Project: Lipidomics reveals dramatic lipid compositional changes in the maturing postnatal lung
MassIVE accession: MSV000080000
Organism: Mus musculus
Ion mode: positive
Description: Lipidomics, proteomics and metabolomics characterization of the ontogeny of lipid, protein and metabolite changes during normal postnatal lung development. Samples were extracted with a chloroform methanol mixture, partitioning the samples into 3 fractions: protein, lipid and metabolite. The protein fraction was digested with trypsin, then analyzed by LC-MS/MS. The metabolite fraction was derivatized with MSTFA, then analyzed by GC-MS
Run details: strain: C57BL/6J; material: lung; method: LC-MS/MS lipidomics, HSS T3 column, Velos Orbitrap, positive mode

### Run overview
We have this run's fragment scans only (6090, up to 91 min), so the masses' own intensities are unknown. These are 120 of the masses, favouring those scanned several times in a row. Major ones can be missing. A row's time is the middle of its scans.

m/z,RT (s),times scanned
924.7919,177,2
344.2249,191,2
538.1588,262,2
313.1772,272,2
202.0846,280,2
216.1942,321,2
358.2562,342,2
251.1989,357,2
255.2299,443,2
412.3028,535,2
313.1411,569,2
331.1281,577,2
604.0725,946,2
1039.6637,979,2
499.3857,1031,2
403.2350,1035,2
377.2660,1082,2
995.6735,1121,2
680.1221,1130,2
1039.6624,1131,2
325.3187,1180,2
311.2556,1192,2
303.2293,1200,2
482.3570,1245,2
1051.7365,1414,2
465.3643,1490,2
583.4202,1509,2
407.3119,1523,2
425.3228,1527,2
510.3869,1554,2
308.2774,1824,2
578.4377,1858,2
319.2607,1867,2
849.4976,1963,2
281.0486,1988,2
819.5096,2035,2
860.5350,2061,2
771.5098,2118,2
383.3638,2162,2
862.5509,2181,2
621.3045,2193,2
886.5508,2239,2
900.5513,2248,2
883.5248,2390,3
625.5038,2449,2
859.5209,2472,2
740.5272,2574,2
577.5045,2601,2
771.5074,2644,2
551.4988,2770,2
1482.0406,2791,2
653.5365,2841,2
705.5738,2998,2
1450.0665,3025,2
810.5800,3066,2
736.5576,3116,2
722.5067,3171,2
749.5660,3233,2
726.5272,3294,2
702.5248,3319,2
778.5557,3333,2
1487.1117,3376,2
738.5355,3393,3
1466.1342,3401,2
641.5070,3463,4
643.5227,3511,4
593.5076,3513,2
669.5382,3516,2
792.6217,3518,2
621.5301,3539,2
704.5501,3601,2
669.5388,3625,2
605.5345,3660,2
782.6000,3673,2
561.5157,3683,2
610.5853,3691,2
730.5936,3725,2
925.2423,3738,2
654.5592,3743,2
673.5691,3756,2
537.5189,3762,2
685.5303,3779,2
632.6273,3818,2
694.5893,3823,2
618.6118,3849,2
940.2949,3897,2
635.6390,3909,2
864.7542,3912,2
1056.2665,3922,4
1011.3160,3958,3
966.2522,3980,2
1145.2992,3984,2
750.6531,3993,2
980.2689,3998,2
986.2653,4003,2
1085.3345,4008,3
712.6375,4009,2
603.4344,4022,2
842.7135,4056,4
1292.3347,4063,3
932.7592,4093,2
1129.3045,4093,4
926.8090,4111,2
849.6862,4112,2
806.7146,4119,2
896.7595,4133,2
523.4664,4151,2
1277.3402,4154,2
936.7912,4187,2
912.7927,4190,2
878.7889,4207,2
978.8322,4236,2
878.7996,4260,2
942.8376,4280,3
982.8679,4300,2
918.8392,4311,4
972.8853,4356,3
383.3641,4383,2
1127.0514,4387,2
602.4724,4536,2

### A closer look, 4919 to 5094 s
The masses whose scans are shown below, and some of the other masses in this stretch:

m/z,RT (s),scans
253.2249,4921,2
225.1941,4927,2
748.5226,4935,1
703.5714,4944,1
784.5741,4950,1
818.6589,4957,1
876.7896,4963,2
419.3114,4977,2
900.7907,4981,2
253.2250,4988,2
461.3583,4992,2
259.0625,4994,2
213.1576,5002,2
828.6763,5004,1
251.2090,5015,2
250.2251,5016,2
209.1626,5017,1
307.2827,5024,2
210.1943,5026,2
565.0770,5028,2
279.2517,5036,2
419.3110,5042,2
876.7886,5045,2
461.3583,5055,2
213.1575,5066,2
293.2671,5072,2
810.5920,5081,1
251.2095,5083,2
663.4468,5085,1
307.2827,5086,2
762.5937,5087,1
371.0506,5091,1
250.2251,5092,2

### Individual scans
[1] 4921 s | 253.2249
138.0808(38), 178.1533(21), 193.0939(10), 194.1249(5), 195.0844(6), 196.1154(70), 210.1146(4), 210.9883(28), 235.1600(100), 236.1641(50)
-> The ion is C15H29N2O+. This scan alone may not settle the call. Much of the strong signal is not assigned to this ion.

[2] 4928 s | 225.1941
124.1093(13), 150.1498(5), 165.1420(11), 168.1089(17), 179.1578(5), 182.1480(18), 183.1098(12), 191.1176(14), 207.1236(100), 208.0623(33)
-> The ion is C13H25N2O+. This scan alone may not settle the call. Much of the strong signal is not assigned to this ion.

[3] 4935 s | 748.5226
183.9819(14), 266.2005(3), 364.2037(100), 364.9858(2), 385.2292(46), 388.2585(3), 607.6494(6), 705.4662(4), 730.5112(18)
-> Tentative formulas, best first: C36H75N3NaO11+ 0.11.

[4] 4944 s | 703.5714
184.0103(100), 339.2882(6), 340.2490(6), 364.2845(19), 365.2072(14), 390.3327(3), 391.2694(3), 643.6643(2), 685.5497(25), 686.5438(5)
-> Tentative formulas, best first: C39H80N2O6P+ 0.11.

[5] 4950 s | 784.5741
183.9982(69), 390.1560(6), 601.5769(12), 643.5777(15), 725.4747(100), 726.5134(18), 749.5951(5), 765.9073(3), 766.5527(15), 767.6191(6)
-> Ion formula probably C42H84NNaO8P+. Another ion of the same compound would help confirm this.

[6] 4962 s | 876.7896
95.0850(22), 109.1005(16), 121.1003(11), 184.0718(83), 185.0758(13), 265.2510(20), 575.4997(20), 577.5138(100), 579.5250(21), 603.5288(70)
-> Lipid: TG 52:2 (C55H102O6, [M+NH4]+).
Fragment ions:
95.0850 C7H11+
109.1005 C8H13+
121.1003 C9H13+
265.2510 C18H33O+
575.4997 C37H67O4+
577.5138 C37H69O4+
603.5288 C39H71O4+

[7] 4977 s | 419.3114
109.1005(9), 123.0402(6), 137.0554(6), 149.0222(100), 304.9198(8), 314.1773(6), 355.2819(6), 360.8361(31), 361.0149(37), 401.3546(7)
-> [M+H]+ of C26H42O4; a weak lead is Diisononyl phthalate, CC(C)CCCCCCOC(=O)c1ccccc1C(=O)OCCCCCCC(C)C or something close to it. (p = 0.53).
Fragment ions:
109.1005 C8H13+
149.0222 C8H5O3+
355.2819 C21H39O4+ (C5H4 lost)
Chance of each structure for C26H42O4 [M+H]+:
Diisononyl phthalate, CC(C)CCCCCCOC(=O)c1ccccc1C(=O)OCCCCCCC(C)C: 0.24
none of these: 0.76

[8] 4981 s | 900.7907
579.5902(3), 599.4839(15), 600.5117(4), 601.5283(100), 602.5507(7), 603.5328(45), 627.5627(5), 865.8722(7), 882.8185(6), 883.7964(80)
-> Ion formula probably C57H106NO6+.

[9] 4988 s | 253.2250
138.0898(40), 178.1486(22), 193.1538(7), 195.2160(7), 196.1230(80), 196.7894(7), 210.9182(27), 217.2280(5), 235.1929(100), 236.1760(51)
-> The ion is C15H29N2O+. This scan alone may not settle the call. Much of the strong signal is not assigned to this ion.

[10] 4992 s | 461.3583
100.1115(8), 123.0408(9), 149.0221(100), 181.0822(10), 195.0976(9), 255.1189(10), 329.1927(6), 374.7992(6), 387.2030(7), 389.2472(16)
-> C29H49O4+; most likely C29H48O4 as [M+H]+. No structure assigned. (p = 0.79).
Fragment ions:
149.0221 C8H5O3+
Chance of each structure for C29H48O4 [M+H]+:
1-O-decyl 2-O-undecyl benzene-1,2-dicarboxylate, CCCCCCCCCCCOC(=O)c1ccccc1C(=O)OCCCCCCCCCC: 0.20
2-henicosoxycarbonylbenzoic acid, CCCCCCCCCCCCCCCCCCCCCOC(=O)c1ccccc1C(=O)O: 0.07
none of these: 0.73

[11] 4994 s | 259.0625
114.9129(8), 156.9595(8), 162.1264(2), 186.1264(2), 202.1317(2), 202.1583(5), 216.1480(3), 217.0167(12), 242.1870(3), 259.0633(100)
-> Neutral losses: C3H6 to 217.0167.

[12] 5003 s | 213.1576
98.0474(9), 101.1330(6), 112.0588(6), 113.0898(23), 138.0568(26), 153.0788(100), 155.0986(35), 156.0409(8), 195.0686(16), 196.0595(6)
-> The ion is C11H21N2O2+. This scan alone may not settle the call.

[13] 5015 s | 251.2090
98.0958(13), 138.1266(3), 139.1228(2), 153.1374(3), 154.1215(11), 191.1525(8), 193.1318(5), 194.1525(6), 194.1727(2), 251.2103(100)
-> By mass alone: 154.1215 C9H16NO+, 153.1374 C9H17N2+, 138.1266 C9H16N+, 98.0958 C6H12N+. Tentative formulas, best first: C15H27N2O+ 0.22.

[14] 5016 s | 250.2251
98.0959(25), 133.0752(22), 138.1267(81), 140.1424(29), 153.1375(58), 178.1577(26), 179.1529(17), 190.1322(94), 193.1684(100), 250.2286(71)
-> By mass alone: 153.1375 C9H17N2+, 140.1424 C9H18N+, 138.1267 C9H16N+, 98.0959 C6H12N+.

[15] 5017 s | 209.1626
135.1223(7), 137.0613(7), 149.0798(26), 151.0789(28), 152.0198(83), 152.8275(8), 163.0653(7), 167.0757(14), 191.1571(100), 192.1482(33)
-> The ion is C12H21N2O+. This scan alone may not settle the call. Much of the strong signal is not assigned to this ion.

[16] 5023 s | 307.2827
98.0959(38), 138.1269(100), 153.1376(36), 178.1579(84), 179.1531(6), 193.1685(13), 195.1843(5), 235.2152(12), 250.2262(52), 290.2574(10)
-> C18H35N4+; most likely C18H34N4 as [M+H]+. No structure assigned. (p = 0.99).
Fragment ions:
98.0959 C6H12N+
138.1269 C9H16N+
153.1376 C9H17N2+
178.1579 C12H20N+
179.1531 C11H19N2+
193.1685 C12H21N2+
195.1843 C12H23N2+
235.2152 C15H27N2+ (C3H8N2 lost)
250.2262 C15H28N3+ (C3H7N lost)
290.2574 C18H32N3+ (NH3 lost)
Chance of each structure for C18H34N4 [M+H]+:
CC1(C)CC(=NN=C2CC(C)(C)NC(C)(C)C2)CC(C)(C)N1: 0.22
CCC1CC(=NN=C2CC(C)(C)NC(C)(C)C2)CC(C)(C)N1: 0.09
none of these: 0.69

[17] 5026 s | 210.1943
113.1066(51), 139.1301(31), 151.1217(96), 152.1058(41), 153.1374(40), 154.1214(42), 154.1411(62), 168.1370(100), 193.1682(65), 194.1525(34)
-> Ion formula probably C12H24N3+. This spectrum alone may not be enough to confirm it. Much of the strong signal is not assigned to this ion.

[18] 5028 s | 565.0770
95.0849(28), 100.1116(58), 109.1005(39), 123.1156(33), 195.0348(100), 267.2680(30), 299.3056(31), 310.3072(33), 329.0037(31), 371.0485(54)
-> By mass alone: 123.1156 C9H15+, 109.1005 C8H13+, 100.1116 C6H14N+, 95.0849 C7H11+.

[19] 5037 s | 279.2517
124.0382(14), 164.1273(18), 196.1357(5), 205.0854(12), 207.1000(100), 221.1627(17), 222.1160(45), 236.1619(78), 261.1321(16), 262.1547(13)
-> Ion formula probably C16H31N4+. This scan alone may not settle the call. Much of the strong signal is not assigned to this ion.

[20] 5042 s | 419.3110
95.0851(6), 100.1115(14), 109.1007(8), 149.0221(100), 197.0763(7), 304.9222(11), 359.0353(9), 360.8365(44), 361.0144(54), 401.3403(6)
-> [M+H]+ of C26H42O4; a weak lead is Diisononyl phthalate, CC(C)CCCCCCOC(=O)c1ccccc1C(=O)OCCCCCCC(C)C or something close to it.

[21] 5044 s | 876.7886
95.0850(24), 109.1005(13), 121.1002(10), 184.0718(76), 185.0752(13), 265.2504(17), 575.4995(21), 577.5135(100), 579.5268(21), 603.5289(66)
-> By mass alone: 121.1002 C9H13+, 109.1005 C8H13+, 95.0850 C7H11+.

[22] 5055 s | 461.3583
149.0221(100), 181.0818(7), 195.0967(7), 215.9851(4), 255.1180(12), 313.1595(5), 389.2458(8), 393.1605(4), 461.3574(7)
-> C29H49O4+; most likely C29H48O4 as [M+H]+. No structure assigned. (p = 0.80).
Fragment ions:
149.0221 C8H5O3+
461.3574 precursor
Chance of each structure for C29H48O4 [M+H]+:
1-O-decyl 2-O-undecyl benzene-1,2-dicarboxylate, CCCCCCCCCCCOC(=O)c1ccccc1C(=O)OCCCCCCCCCC: 0.20
2-henicosoxycarbonylbenzoic acid, CCCCCCCCCCCCCCCCCCCCCOC(=O)c1ccccc1C(=O)O: 0.07
none of these: 0.73

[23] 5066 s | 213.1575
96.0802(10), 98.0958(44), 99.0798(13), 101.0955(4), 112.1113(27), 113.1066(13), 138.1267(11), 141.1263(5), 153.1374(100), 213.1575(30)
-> C11H21N2O2+; most likely C11H20N2O2 as [M+H]+. No structure assigned. (p = 0.90).
Fragment ions:
96.0802 C6H10N+
98.0958 C6H12N+
99.0798 C6H11O+
112.1113 C7H14N+
113.1066 C6H13N2+
138.1267 C9H16N+ (C2H5NO2 lost)
141.1263 C9H17O+ (C2H4N2O lost)
153.1374 C9H17N2+ (C2H4O2 lost)
213.1575 precursor

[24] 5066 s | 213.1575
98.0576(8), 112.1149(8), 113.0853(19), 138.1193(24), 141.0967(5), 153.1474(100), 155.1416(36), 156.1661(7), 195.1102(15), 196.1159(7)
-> The ion is C11H21N2O2+. This scan alone may not settle the call. Much of the strong signal is not assigned to this ion.

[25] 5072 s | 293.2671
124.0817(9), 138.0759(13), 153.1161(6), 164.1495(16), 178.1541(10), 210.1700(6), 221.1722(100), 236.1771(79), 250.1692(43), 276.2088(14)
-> The ion is C17H33N4+. This scan alone may not settle the call. Much of the strong signal is not assigned to this ion.

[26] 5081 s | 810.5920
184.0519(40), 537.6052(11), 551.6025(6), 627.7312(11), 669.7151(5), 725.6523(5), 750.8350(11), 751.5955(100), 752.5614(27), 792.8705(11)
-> A weak lead: PC 38:4, C46H84NO8P, [M+H]+. (p = 0.51).
Fragment ions:
751.5955 C45H84O6P+ (CHNO2 lost)

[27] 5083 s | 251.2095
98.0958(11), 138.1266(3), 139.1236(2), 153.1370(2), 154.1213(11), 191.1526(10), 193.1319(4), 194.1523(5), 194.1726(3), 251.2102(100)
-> By mass alone: 154.1213 C9H16NO+, 153.1370 C9H17N2+, 138.1266 C9H16N+, 98.0958 C6H12N+. Tentative formulas, best first: C15H27N2O+ 0.49.

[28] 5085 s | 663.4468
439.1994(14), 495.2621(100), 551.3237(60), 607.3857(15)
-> [M+H]+ of C42H63O4P; probably Tris(2,4-di-tert-butylphenyl)phosphate, CC(C)(C)c1ccc(OP(=O)(Oc2ccc(C(C)(C)C)cc2C(C)(C)C)Oc2ccc(C(C)(C)C)cc2C(C)(C)C)c(C(C)(C)C)c1 or a near isomer. (p = 0.75).
Fragment ions:
439.1994 C26H32O4P+
495.2621 C30H40O4P+
551.3237 C34H48O4P+
607.3857 C38H56O4P+ (C4H8 lost)
Chance of each structure for C42H63O4P [M+H]+:
Tris(2,4-di-tert-butylphenyl)phosphate, CC(C)(C)c1ccc(OP(=O)(Oc2ccc(C(C)(C)C)cc2C(C)(C)C)Oc2ccc(C(C)(C)C)cc2C(C)(C)C)c(C(C)(C)C)c1: 0.40
tris(3,5-ditert-butylphenyl) phosphate, CC(C)(C)c1cc(OP(=O)(Oc2cc(C(C)(C)C)cc(C(C)(C)C)c2)Oc2cc(C(C)(C)C)cc(C(C)(C)C)c2)cc(C(C)(C)C)c1: 0.04
none of these: 0.56

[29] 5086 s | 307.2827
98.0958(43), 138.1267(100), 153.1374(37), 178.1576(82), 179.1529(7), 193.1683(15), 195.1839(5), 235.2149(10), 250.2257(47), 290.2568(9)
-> C18H35N4+; most likely C18H34N4 as [M+H]+. No structure assigned. (p = 0.99).
Fragment ions:
98.0958 C6H12N+
138.1267 C9H16N+
153.1374 C9H17N2+
178.1576 C12H20N+
179.1529 C11H19N2+
193.1683 C12H21N2+
195.1839 C12H23N2+
235.2149 C15H27N2+ (C3H8N2 lost)
250.2257 C15H28N3+ (C3H7N lost)
290.2568 C18H32N3+ (NH3 lost)
Chance of each structure for C18H34N4 [M+H]+:
CC1(C)CC(=NN=C2CC(C)(C)NC(C)(C)C2)CC(C)(C)N1: 0.22
CCC1CC(=NN=C2CC(C)(C)NC(C)(C)C2)CC(C)(C)N1: 0.09
none of these: 0.69

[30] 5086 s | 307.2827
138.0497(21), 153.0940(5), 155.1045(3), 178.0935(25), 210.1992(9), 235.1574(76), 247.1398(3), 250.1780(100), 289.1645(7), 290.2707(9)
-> The ion is C18H35N4+. This scan alone may not settle the call. Much of the strong signal is not assigned to this ion.

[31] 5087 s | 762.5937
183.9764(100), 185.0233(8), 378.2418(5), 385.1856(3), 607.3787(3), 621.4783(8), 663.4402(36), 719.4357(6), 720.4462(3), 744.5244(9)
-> Ion formula probably C42H85NO8P+. (p = 0.77)

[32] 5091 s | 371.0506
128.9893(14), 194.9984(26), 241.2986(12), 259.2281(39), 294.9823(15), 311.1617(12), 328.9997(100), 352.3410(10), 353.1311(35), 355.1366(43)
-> Reads as metal adduct ion. This scan alone may not settle the call. (p = 0.76)

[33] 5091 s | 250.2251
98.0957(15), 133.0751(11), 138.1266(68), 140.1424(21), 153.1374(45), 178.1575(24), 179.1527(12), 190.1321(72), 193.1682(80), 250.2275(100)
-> By mass alone: 153.1374 C9H17N2+, 140.1424 C9H18N+, 138.1266 C9H16N+, 98.0957 C6H12N+.

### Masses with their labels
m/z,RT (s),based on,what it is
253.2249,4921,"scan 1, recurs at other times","probably C15H29N2O+ (the spectrum may be mixed) (perhaps background, or a peak's tail)"
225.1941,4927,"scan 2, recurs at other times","probably C13H25N2O+ (the spectrum may be mixed) (perhaps background, or a peak's tail)"
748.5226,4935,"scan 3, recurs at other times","not assigned (perhaps background, or a peak's tail)"
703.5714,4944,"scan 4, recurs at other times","not assigned (perhaps background, or a peak's tail)"
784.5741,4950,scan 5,tentatively C42H84NNaO8P+
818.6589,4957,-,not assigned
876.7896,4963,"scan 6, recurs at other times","TG 52:2, C55H102O6 [M+NH4]+ (perhaps background, or a peak's tail)"
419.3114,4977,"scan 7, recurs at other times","tentatively Diisononyl phthalate or an isomer, C26H42O4 [M+H]+, usually a lab contaminant (perhaps background, or a peak's tail)"
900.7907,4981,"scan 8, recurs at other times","tentatively C57H106NO6+ (perhaps background, or a peak's tail)"
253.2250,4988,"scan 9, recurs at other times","probably C15H29N2O+ (the spectrum may be mixed) (perhaps background, or a peak's tail)"
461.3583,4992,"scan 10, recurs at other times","probably C29H48O4 [M+H]+ (perhaps background, or a peak's tail)"
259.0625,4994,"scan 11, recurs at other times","not assigned (perhaps background, or a peak's tail)"
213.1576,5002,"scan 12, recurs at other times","probably C11H21N2O2+ (perhaps background, or a peak's tail)"
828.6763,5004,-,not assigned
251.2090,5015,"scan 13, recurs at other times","not assigned (perhaps background, or a peak's tail)"
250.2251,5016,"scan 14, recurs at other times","not assigned (perhaps background, or a peak's tail)"
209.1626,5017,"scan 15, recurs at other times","probably C12H21N2O+ (the spectrum may be mixed) (perhaps background, or a peak's tail)"
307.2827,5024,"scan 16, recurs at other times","probably C18H34N4 [M+H]+ (perhaps background, or a peak's tail)"
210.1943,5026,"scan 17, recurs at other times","tentatively C12H24N3+ (the spectrum may be mixed) (perhaps background, or a peak's tail)"
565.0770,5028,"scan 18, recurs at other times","not assigned (perhaps background, or a peak's tail)"
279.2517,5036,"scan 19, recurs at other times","tentatively C16H31N4+ (the spectrum may be mixed) (perhaps background, or a peak's tail)"
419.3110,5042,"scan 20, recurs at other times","tentatively Diisononyl phthalate or an isomer, C26H42O4 [M+H]+, usually a lab contaminant (perhaps background, or a peak's tail)"
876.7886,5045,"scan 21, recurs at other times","not assigned (perhaps background, or a peak's tail)"
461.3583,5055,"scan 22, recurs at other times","probably C29H48O4 [M+H]+ (perhaps background, or a peak's tail)"
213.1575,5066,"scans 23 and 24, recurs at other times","probably C11H20N2O2 [M+H]+ (perhaps background, or a peak's tail)"
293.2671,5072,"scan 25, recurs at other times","probably C17H33N4+ (the spectrum may be mixed) (perhaps background, or a peak's tail)"
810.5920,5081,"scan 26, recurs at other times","tentatively PC 38:4, C46H84NO8P [M+H]+ (perhaps background, or a peak's tail)"
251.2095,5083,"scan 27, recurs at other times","not assigned (perhaps background, or a peak's tail)"
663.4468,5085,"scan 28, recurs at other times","likely Tris(2,4-di-tert-butylphenyl)phosphate or an isomer, C42H63O4P [M+H]+, usually a lab contaminant (perhaps background, or a peak's tail)"
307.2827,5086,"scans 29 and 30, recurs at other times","probably C18H34N4 [M+H]+ (perhaps background, or a peak's tail)"
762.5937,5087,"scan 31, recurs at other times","tentatively C42H85NO8P+ (perhaps background, or a peak's tail)"
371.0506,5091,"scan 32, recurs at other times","probably a metal adduct ion (perhaps background, or a peak's tail)"
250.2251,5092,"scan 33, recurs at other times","not assigned (perhaps background, or a peak's tail)"